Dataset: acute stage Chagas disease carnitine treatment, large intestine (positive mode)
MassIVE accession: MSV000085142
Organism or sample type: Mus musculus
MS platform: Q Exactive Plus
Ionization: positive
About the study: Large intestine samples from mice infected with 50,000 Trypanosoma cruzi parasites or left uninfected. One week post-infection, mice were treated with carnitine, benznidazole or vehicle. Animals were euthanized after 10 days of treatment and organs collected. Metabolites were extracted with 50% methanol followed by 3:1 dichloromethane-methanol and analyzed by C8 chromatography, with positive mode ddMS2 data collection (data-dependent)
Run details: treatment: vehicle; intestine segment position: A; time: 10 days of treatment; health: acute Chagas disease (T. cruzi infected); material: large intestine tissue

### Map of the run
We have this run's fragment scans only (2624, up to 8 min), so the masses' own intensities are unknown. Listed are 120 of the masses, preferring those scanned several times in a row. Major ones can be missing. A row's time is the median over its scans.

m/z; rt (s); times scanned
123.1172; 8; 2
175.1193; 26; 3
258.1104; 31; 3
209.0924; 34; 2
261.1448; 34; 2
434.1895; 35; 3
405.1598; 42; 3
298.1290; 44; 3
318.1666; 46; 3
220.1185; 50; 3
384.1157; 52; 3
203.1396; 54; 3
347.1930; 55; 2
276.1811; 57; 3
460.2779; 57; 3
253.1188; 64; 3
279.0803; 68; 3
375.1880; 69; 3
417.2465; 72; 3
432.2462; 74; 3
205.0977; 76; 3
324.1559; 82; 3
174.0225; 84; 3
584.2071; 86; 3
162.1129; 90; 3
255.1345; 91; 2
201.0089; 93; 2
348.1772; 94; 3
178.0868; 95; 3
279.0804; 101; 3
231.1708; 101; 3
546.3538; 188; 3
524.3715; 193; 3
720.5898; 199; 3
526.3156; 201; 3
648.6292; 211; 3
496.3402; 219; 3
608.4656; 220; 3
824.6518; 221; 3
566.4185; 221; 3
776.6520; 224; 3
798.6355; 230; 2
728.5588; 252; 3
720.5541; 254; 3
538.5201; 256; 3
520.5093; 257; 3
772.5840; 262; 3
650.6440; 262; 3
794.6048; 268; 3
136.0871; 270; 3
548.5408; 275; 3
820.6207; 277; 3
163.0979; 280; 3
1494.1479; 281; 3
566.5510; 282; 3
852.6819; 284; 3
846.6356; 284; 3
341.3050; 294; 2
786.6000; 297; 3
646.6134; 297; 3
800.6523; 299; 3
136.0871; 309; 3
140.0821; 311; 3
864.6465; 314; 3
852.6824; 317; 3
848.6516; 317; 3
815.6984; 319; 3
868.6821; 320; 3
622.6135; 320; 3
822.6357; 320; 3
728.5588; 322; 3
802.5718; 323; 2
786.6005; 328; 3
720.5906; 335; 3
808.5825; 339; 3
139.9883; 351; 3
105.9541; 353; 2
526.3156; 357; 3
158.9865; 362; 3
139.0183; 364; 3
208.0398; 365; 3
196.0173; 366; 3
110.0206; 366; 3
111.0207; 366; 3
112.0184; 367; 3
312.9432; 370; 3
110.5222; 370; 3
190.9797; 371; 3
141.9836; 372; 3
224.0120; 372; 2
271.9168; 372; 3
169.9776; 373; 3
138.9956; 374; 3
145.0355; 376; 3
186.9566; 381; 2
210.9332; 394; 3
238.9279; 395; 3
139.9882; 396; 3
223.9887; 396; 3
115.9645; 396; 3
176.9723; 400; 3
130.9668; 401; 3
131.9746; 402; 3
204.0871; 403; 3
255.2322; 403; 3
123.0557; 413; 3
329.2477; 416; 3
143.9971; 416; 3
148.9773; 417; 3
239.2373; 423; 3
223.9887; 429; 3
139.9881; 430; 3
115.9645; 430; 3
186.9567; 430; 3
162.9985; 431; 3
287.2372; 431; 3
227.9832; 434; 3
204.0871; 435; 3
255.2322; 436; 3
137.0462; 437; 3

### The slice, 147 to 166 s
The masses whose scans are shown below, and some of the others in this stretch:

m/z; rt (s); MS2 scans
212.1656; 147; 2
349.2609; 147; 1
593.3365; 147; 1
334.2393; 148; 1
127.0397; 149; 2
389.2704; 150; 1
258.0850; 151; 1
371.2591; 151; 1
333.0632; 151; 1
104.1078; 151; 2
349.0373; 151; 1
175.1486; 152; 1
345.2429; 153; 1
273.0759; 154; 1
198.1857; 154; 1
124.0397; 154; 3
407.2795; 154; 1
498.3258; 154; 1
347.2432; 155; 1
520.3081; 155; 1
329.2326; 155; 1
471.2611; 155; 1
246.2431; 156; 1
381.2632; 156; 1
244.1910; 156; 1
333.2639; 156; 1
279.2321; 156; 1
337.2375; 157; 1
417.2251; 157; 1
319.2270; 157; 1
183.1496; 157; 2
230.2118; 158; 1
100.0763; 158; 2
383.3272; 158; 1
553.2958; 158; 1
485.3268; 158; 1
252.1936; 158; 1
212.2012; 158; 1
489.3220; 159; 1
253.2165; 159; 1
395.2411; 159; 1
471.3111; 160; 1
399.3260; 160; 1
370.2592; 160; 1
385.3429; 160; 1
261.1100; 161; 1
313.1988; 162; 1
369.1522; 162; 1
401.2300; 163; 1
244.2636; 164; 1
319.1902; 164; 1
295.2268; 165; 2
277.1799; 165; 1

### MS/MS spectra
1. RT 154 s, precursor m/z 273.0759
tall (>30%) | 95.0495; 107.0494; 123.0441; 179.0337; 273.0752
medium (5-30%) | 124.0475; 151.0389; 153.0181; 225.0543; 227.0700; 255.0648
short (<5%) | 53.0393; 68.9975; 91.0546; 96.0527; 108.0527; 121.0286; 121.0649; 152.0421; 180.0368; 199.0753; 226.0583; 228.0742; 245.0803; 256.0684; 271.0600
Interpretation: [M+H]+ of C15H12O5; best candidate, uncertain: BIDD:ER0071, O=C1c2c(O)cc(O)cc2OCC1c1ccc(O)cc1. Estimated probability 0.52. Likely class: Isoflavonoids.
Peak assignments:
  273.0752 = precursor
  255.0648 = C15H11O4+ (H2O lost)
  227.0700 = C14H11O3+ (CH2O2 lost)
  225.0543 = C14H9O3+ (CH4O2 lost)
  179.0337 = C9H7O4+ (C6H6O lost)
  153.0181 = C7H5O4+
  151.0389 = C8H7O3+
  123.0441 = C7H7O2+
  121.0649 = C8H9O+
  121.0286 = C7H5O2+
  107.0494 = C7H7O+
  95.0495 = C6H7O+
Candidates for C15H12O5 [M+H]+, with the chance of each:
  BIDD:ER0071, O=C1c2c(O)cc(O)cc2OCC1c1ccc(O)cc1 0.52
  6-Hydroxydihydrodaidzein, O=C1c2cc(O)c(O)cc2OCC1c1ccc(O)cc1 0.18
  8-Hydroxydihydrodaidzein, O=C1c2ccc(O)c(O)c2OCC1c1ccc(O)cc1 0.05
  7,8-dihydroxy-3-(4-hydroxyphenyl)-3,4-dihydrochromen-2-one, O=C1Oc2c(ccc(O)c2O)CC1c1ccc(O)cc1 0.04
  none of these 0.21

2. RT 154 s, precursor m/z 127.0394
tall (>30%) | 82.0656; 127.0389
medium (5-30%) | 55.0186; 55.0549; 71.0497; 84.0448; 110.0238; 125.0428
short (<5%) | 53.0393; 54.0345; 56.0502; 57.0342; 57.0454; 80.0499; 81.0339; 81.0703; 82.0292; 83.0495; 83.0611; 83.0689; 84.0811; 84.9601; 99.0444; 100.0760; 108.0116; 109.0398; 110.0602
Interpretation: Ion formula probably C6H7O3+. Much of the strong signal is not assigned to this ion.

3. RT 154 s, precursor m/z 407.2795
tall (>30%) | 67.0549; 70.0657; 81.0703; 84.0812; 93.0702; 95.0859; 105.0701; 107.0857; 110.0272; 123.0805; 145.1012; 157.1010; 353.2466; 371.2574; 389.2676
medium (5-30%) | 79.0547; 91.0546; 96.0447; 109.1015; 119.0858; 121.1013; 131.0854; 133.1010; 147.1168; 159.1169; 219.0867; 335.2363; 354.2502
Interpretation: Small ions: 159.1169 C12H15+, 157.1010 C12H13+, 147.1168 C11H15+, 145.1012 C11H13+, 133.1010 C10H13+, 131.0854 C10H11+, 121.1013 C9H13+, 119.0858 C9H11+, 109.1015 C8H13+, 107.0857 C8H11+, 105.0701 C8H9+, 96.0447 C5H6NO+, 95.0859 C7H11+, 93.0702 C7H9+, 91.0546 C7H7+, 84.0812 C5H10N+, 81.0703 C6H9+, 79.0547 C6H7+, 70.0657 C4H8N+, 67.0549 C5H7+.

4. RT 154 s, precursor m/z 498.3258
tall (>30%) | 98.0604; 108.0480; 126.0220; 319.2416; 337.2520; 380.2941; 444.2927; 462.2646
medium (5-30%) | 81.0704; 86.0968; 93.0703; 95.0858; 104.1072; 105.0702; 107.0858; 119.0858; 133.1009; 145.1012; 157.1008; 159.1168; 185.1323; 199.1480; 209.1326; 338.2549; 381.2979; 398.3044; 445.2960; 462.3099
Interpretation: [M+H]+ of C27H47NO5S, probably CC(CCC(=O)NCCS(C)=O)C1CCC2C3C(O)CC4CC(O)CCC4(C)C3CC(O)C12C. Estimated probability 0.71. Likely class: Steroids and steroid derivatives.
Peak assignments:
  444.2927 = C27H42NO2S+ (3 H2O lost)
  380.2941 = C26H38NO+
  337.2520 = C24H33O+
  319.2416 = C24H31+
  209.1326 = C16H17+
  199.1480 = C15H19+
  185.1323 = C14H17+
  159.1168 = C12H15+
  157.1008 = C12H13+
  145.1012 = C11H13+
  133.1009 = C10H13+
  126.0220 = C2H8NO3S+
  119.0858 = C9H11+
  108.0480 = C3H10NOS+
  107.0858 = C8H11+
  105.0702 = C8H9+
  104.1072 = C5H14NO+
  98.0604 = C5H8NO+
  95.0858 = C7H11+
  93.0703 = C7H9+
  86.0968 = C5H12N+
  81.0704 = C6H9+
Candidates for C27H47NO5S [M+H]+, with the chance of each:
  CC(CCC(=O)NCCS(C)=O)C1CCC2C3C(O)CC4CC(O)CCC4(C)C3CC(O)C12C 0.71
  none of these 0.29

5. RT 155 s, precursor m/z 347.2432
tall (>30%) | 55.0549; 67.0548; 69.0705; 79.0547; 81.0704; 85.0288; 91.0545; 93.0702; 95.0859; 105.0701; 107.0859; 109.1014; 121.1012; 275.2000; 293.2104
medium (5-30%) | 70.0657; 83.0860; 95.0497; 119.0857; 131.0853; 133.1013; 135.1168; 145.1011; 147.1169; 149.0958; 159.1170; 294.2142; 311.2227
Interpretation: Mass differences fit 2 H2O to 311.2227. Small ions: 147.1169 C11H15+, 145.1011 C11H13+, 135.1168 C10H15+, 133.1013 C10H13+, 131.0853 C10H11+, 121.1012 C9H13+, 119.0857 C9H11+, 109.1014 C8H13+, 107.0859 C8H11+, 105.0701 C8H9+, 95.0859 C7H11+, 95.0497 C6H7O+, 93.0702 C7H9+, 91.0545 C7H7+, 85.0288 C4H5O2+, 83.0860 C6H11+, 81.0704 C6H9+, 79.0547 C6H7+, 70.0657 C4H8N+, 69.0705 C5H9+, 67.0548 C5H7+, 55.0549 C4H7+.

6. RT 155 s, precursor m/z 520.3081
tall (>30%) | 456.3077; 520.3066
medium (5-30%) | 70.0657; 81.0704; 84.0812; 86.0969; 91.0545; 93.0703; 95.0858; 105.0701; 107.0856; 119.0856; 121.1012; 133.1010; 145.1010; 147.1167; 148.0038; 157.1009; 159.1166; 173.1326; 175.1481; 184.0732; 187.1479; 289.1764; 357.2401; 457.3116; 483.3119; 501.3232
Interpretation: Comes out with scan 4, and together they fit one molecule, C27H47NO5S, as [M+H]+ there and [M+Na]+ here. [M+Na]+ of C27H47NO5S; best candidate, uncertain: CC(CCC(=O)NCCS(C)=O)C1CCC2C3C(O)CC4CC(O)CCC4(C)C3CC(O)C12C. Estimated probability 0.56. Likely class: Steroids and steroid derivatives. This ion alone may not settle the call.
Peak assignments:
  520.3066 = precursor
  456.3077 = C26H43NNaO4+ (CH4OS lost)
  357.2401 = C21H34NaO3+
  187.1479 = C14H19+
  175.1481 = C13H19+
  173.1326 = C13H17+
  159.1166 = C12H15+
  157.1009 = C12H13+
  147.1167 = C11H15+
  145.1010 = C11H13+
  133.1010 = C10H13+
  121.1012 = C9H13+
  119.0856 = C9H11+
  107.0856 = C8H11+
  105.0701 = C8H9+
  95.0858 = C7H11+
  93.0703 = C7H9+
  91.0545 = C7H7+
  86.0969 = C5H12N+
  84.0812 = C5H10N+
  81.0704 = C6H9+
  70.0657 = C4H8N+

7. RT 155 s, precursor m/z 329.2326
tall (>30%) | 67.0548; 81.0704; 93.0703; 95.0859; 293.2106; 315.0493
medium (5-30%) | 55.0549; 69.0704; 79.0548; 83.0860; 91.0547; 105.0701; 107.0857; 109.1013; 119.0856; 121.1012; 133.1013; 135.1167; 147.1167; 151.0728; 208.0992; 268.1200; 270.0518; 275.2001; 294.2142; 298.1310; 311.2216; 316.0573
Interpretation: Ion formula probably C18H33O5+. Estimated probability 0.54.
Peak assignments:
  311.2216 = C18H31O4+ (H2O lost)
  293.2106 = C18H29O3+ (2 H2O lost)
  275.2001 = C18H27O2+ (3 H2O lost)
  147.1167 = C11H15+
  135.1167 = C10H15+
  133.1013 = C10H13+
  121.1012 = C9H13+
  119.0856 = C9H11+
  109.1013 = C8H13+
  107.0857 = C8H11+
  105.0701 = C8H9+
  95.0859 = C7H11+
  93.0703 = C7H9+
  91.0547 = C7H7+
  83.0860 = C6H11+
  81.0704 = C6H9+
  79.0548 = C6H7+
  69.0704 = C5H9+
  67.0548 = C5H7+
  55.0549 = C4H7+

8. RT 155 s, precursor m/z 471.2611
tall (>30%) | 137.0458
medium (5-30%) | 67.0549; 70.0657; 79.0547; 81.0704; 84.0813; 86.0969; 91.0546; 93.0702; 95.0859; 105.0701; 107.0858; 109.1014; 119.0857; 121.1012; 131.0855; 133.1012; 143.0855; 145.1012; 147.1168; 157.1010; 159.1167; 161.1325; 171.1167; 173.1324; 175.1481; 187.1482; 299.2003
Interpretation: Ranked ion formulas (unconfirmed): C25H35N4O5+, score 0.33. Small ions: 173.1324 C13H17+, 171.1167 C13H15+, 161.1325 C12H17+, 159.1167 C12H15+, 157.1010 C12H13+, 147.1168 C11H15+, 145.1012 C11H13+, 143.0855 C11H11+, 133.1012 C10H13+, 131.0855 C10H11+, 121.1012 C9H13+, 119.0857 C9H11+, 109.1014 C8H13+, 107.0858 C8H11+, 105.0701 C8H9+, 95.0859 C7H11+, 93.0702 C7H9+, 91.0546 C7H7+, 86.0969 C5H12N+, 84.0813 C5H10N+, 81.0704 C6H9+, 79.0547 C6H7+, 70.0657 C4H8N+, 67.0549 C5H7+.

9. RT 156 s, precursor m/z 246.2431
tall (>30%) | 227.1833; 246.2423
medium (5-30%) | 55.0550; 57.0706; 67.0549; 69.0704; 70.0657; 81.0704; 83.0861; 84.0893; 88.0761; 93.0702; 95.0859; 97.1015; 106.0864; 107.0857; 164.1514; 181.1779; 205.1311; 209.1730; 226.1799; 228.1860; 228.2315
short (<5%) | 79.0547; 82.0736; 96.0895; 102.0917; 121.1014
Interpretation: Ion C14H32NO2+, likely [M+NH4]+ of C14H28O2; structure open.

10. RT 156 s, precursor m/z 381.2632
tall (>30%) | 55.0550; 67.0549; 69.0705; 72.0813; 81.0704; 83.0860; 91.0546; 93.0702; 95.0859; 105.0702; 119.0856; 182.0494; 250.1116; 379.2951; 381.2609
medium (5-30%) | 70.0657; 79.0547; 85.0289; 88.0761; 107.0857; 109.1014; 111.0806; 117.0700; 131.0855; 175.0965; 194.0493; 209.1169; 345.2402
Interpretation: Small ions: 131.0855 C10H11+, 119.0856 C9H11+, 117.0700 C9H9+, 109.1014 C8H13+, 107.0857 C8H11+, 105.0702 C8H9+, 95.0859 C7H11+, 93.0702 C7H9+, 91.0546 C7H7+, 88.0761 C4H10NO+, 85.0289 C4H5O2+, 83.0860 C6H11+, 81.0704 C6H9+, 79.0547 C6H7+, 72.0813 C4H10N+, 70.0657 C4H8N+, 69.0705 C5H9+, 67.0549 C5H7+, 55.0550 C4H7+.

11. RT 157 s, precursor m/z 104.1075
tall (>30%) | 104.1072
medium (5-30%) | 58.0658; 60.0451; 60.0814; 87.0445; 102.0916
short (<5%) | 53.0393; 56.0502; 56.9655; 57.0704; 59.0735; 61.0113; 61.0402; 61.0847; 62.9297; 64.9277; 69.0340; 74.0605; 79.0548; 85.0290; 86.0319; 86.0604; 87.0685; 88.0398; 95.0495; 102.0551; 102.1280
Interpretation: Ion formula probably C5H14NO+. Estimated probability 0.83.
Peak assignments:
  104.1072 = precursor
  60.0814 = C3H10N+ (C2H4O lost)
  60.0451 = C2H6NO+ (C3H8 lost)
  58.0658 = C3H8N+ (C2H6O lost)
  57.0704 = C4H9+ (CH5NO lost)
  56.0502 = C3H6N+
  53.0393 = C4H5+

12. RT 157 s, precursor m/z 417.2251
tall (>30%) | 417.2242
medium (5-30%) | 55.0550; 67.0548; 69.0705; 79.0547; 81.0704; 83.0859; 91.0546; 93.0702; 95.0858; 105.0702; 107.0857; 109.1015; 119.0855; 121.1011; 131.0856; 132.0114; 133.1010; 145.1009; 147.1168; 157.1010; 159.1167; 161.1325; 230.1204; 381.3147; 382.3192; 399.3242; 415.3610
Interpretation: Small ions: 161.1325 C12H17+, 159.1167 C12H15+, 157.1010 C12H13+, 147.1168 C11H15+, 145.1009 C11H13+, 133.1010 C10H13+, 131.0856 C10H11+, 121.1011 C9H13+, 119.0855 C9H11+, 109.1015 C8H13+, 107.0857 C8H11+, 105.0702 C8H9+, 95.0858 C7H11+, 93.0702 C7H9+, 91.0546 C7H7+, 83.0859 C6H11+, 81.0704 C6H9+, 79.0547 C6H7+, 69.0705 C5H9+, 67.0548 C5H7+, 55.0550 C4H7+.

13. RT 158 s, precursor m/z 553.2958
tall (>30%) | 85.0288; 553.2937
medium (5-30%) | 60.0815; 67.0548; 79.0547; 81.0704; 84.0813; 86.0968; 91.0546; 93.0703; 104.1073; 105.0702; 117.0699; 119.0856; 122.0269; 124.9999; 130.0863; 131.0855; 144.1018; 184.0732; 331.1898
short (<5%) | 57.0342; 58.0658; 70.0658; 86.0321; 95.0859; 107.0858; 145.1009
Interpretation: Small ions: 131.0855 C10H11+, 119.0856 C9H11+, 117.0699 C9H9+, 105.0702 C8H9+, 104.1073 C5H14NO+, 93.0703 C7H9+, 91.0546 C7H7+, 86.0968 C5H12N+, 85.0288 C4H5O2+, 84.0813 C5H10N+, 81.0704 C6H9+, 79.0547 C6H7+, 67.0548 C5H7+, 60.0815 C3H10N+.

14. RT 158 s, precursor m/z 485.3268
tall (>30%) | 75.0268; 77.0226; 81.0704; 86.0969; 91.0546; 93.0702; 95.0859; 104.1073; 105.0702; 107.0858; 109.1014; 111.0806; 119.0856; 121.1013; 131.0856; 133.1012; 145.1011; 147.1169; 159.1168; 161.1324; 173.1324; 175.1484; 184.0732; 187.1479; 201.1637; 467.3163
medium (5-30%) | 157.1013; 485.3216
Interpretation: Mass differences fit H2O to 467.3163. Small ions: 173.1324 C13H17+, 161.1324 C12H17+, 159.1168 C12H15+, 157.1013 C12H13+, 147.1169 C11H15+, 145.1011 C11H13+, 133.1012 C10H13+, 131.0856 C10H11+, 121.1013 C9H13+, 119.0856 C9H11+, 109.1014 C8H13+, 107.0858 C8H11+, 105.0702 C8H9+, 104.1073 C5H14NO+, 95.0859 C7H11+, 93.0702 C7H9+, 91.0546 C7H7+, 86.0969 C5H12N+, 81.0704 C6H9+.

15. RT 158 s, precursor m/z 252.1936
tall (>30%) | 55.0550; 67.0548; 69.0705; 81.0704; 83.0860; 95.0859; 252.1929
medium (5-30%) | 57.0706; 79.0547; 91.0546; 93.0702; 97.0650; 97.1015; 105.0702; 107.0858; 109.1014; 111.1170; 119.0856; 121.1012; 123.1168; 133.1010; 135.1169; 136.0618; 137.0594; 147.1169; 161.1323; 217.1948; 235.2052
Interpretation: Ion C13H27NNaO2+, likely [M+Na]+ of C13H27NO2; structure open. Estimated probability 0.76. Likely class: Fatty Acyls. This ion alone may not settle the call.
Peak assignments:
  252.1929 = precursor
  161.1323 = C12H17+
  147.1169 = C11H15+
  135.1169 = C10H15+
  133.1010 = C10H13+
  123.1168 = C9H15+
  121.1012 = C9H13+
  119.0856 = C9H11+
  111.1170 = C8H15+
  109.1014 = C8H13+
  107.0858 = C8H11+
  105.0702 = C8H9+
  97.1015 = C7H13+
  97.0650 = C6H9O+
  95.0859 = C7H11+
  93.0702 = C7H9+
  91.0546 = C7H7+
  83.0860 = C6H11+
  81.0704 = C6H9+
  79.0547 = C6H7+
  69.0705 = C5H9+
  67.0548 = C5H7+
  57.0706 = C4H9+
  55.0550 = C4H7+

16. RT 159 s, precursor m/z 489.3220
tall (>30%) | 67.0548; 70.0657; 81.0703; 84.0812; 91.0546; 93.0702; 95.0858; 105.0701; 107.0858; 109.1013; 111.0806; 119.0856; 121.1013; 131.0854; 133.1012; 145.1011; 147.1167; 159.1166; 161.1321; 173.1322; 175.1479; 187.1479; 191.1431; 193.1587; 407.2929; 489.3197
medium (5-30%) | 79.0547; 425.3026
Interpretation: Small ions: 173.1322 C13H17+, 161.1321 C12H17+, 159.1166 C12H15+, 147.1167 C11H15+, 145.1011 C11H13+, 133.1012 C10H13+, 131.0854 C10H11+, 121.1013 C9H13+, 119.0856 C9H11+, 109.1013 C8H13+, 107.0858 C8H11+, 105.0701 C8H9+, 95.0858 C7H11+, 93.0702 C7H9+, 91.0546 C7H7+, 84.0812 C5H10N+, 81.0703 C6H9+, 79.0547 C6H7+, 70.0657 C4H8N+, 67.0548 C5H7+.

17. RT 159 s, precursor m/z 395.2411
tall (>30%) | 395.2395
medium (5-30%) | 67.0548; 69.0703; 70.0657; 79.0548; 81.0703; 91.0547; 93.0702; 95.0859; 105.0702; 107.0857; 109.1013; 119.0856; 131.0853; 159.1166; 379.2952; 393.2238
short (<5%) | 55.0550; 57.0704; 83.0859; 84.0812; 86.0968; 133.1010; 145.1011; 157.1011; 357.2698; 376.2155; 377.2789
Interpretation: Small ions: 159.1166 C12H15+, 157.1011 C12H13+, 145.1011 C11H13+, 133.1010 C10H13+, 131.0853 C10H11+, 119.0856 C9H11+, 109.1013 C8H13+, 107.0857 C8H11+, 105.0702 C8H9+, 95.0859 C7H11+, 93.0702 C7H9+, 91.0547 C7H7+, 86.0968 C5H12N+, 84.0812 C5H10N+, 83.0859 C6H11+, 81.0703 C6H9+, 79.0548 C6H7+, 70.0657 C4H8N+, 69.0703 C5H9+, 67.0548 C5H7+, 57.0704 C4H9+, 55.0550 C4H7+.

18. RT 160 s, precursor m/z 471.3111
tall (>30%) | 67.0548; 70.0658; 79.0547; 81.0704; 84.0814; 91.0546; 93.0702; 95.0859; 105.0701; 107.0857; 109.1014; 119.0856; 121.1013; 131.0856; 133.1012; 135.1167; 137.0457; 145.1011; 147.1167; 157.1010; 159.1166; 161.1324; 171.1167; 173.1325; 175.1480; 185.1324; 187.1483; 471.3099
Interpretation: Small ions: 173.1325 C13H17+, 171.1167 C13H15+, 161.1324 C12H17+, 159.1166 C12H15+, 157.1010 C12H13+, 147.1167 C11H15+, 145.1011 C11H13+, 135.1167 C10H15+, 133.1012 C10H13+, 131.0856 C10H11+, 121.1013 C9H13+, 119.0856 C9H11+, 109.1014 C8H13+, 107.0857 C8H11+, 105.0701 C8H9+, 95.0859 C7H11+, 93.0702 C7H9+, 91.0546 C7H7+, 84.0814 C5H10N+, 81.0704 C6H9+, 79.0547 C6H7+, 70.0658 C4H8N+, 67.0548 C5H7+.

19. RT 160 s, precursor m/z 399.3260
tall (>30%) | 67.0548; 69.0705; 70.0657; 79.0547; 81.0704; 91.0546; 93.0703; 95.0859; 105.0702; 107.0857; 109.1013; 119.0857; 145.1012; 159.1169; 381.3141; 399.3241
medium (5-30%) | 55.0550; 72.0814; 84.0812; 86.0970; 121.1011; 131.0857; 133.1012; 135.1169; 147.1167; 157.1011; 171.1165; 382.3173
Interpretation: Small ions: 171.1165 C13H15+, 159.1169 C12H15+, 157.1011 C12H13+, 147.1167 C11H15+, 145.1012 C11H13+, 135.1169 C10H15+, 133.1012 C10H13+, 131.0857 C10H11+, 121.1011 C9H13+, 119.0857 C9H11+, 109.1013 C8H13+, 107.0857 C8H11+, 105.0702 C8H9+, 95.0859 C7H11+, 93.0703 C7H9+, 91.0546 C7H7+, 86.0970 C5H12N+, 84.0812 C5H10N+, 81.0704 C6H9+, 79.0547 C6H7+, 72.0814 C4H10N+, 70.0657 C4H8N+, 69.0705 C5H9+, 67.0548 C5H7+, 55.0550 C4H7+.

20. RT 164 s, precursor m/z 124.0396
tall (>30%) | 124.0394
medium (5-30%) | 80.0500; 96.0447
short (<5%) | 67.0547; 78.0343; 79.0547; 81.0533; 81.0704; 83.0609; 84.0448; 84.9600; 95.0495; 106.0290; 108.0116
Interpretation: [M+H]+ of C6H5NO2; best candidate, uncertain: nicotinic acid, O=C(O)c1cccnc1. Estimated probability 0.66. Likely class: Pyridines and derivatives.
Peak assignments:
  124.0394 = precursor
  106.0290 = C6H4NO+ (H2O lost)
  96.0447 = C5H6NO+ (CO lost)
  80.0500 = C5H6N+ (CO2 lost)
  78.0343 = C5H4N+ (CH2O2 lost)
Candidates for C6H5NO2 [M+H]+, with the chance of each:
  nicotinic acid, O=C(O)c1cccnc1 0.66
  none of these 0.34

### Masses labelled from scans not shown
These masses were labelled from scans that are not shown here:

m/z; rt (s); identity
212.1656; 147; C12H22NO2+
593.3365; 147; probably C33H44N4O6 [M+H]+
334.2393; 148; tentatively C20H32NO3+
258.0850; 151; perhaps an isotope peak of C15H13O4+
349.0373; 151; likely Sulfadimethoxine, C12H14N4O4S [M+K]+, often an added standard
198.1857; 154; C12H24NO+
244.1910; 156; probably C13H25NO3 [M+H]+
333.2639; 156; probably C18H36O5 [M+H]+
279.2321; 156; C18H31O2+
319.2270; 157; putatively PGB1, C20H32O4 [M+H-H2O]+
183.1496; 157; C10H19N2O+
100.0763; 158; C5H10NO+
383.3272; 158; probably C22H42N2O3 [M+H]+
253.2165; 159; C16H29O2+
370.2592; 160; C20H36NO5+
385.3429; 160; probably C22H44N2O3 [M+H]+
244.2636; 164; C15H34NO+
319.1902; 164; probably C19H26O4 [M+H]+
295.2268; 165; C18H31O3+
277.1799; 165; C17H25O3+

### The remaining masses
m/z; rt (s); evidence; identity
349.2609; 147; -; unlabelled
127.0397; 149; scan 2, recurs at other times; tentatively C6H7O3+ (the spectrum may be mixed) (perhaps background, or a peak's tail)
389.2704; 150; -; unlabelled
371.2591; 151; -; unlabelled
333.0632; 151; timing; probably [M+Na]+ of the molecule that gives 349.0373 (likely Sulfadimethoxine), often an added standard
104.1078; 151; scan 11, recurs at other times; tentatively C5H14NO+ (perhaps background, or a peak's tail)
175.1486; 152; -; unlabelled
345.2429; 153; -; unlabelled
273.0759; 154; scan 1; tentatively BIDD:ER0071, C15H12O5 [M+H]+
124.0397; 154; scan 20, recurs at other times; tentatively nicotinic acid, C6H5NO2 [M+H]+ (perhaps background, or a peak's tail)
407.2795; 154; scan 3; unlabelled
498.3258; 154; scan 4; likely CC(CCC(=O)NCCS(C)=O)C1CCC2C3C(O)CC4CC(O)CCC4(C)C3CC(O)C12C, C27H47NO5S [M+H]+
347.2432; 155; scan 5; unlabelled
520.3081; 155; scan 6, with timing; probably [M+Na]+ of the molecule that gives 498.3258 (C27H47NO5S)
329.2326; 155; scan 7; tentatively C18H33O5+
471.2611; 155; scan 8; unlabelled
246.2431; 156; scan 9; probably C14H28O2 [M+NH4]+
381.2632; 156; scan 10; unlabelled
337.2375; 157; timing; probably [M+H]+ of the molecule that gives 319.2270 (putatively PGB1)
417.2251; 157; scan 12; unlabelled
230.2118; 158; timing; probably [M+H]+ of the molecule that gives 252.1936 (C13H27NO2)
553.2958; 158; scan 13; unlabelled
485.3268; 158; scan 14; unlabelled
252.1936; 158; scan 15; probably C13H27NO2 [M+Na]+
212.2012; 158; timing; probably [M+H-H2O]+ of the molecule that gives 252.1936 (C13H27NO2)
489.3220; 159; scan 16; unlabelled
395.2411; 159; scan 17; unlabelled
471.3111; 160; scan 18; unlabelled
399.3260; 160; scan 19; unlabelled
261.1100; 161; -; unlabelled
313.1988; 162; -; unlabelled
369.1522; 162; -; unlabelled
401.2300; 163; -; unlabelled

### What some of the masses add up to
- At 151 s, 2 masses probably come from one molecule, likely Sulfadimethoxine (C12H14N4O4S), often an added standard: 349.0373 [M+K]+ and 333.0632 [M+Na]+.
- At 154 s, 2 masses probably come from one molecule, likely CC(CCC(=O)NCCS(C)=O)C1CCC2C3C(O)CC4CC(O)CCC4(C)C3CC(O)C12C (C27H47NO5S): 498.3258 [M+H]+ and 520.3081 [M+Na]+.
- At 157 s, 2 masses probably come from one molecule, putatively PGB1 (C20H32O4): 319.2270 [M+H-H2O]+ and 337.2375 [M+H]+.
- At 158 s, 3 masses probably come from one molecule, C13H27NO2: 252.1936 [M+Na]+, 230.2118 [M+H]+ and 212.2012 [M+H-H2O]+.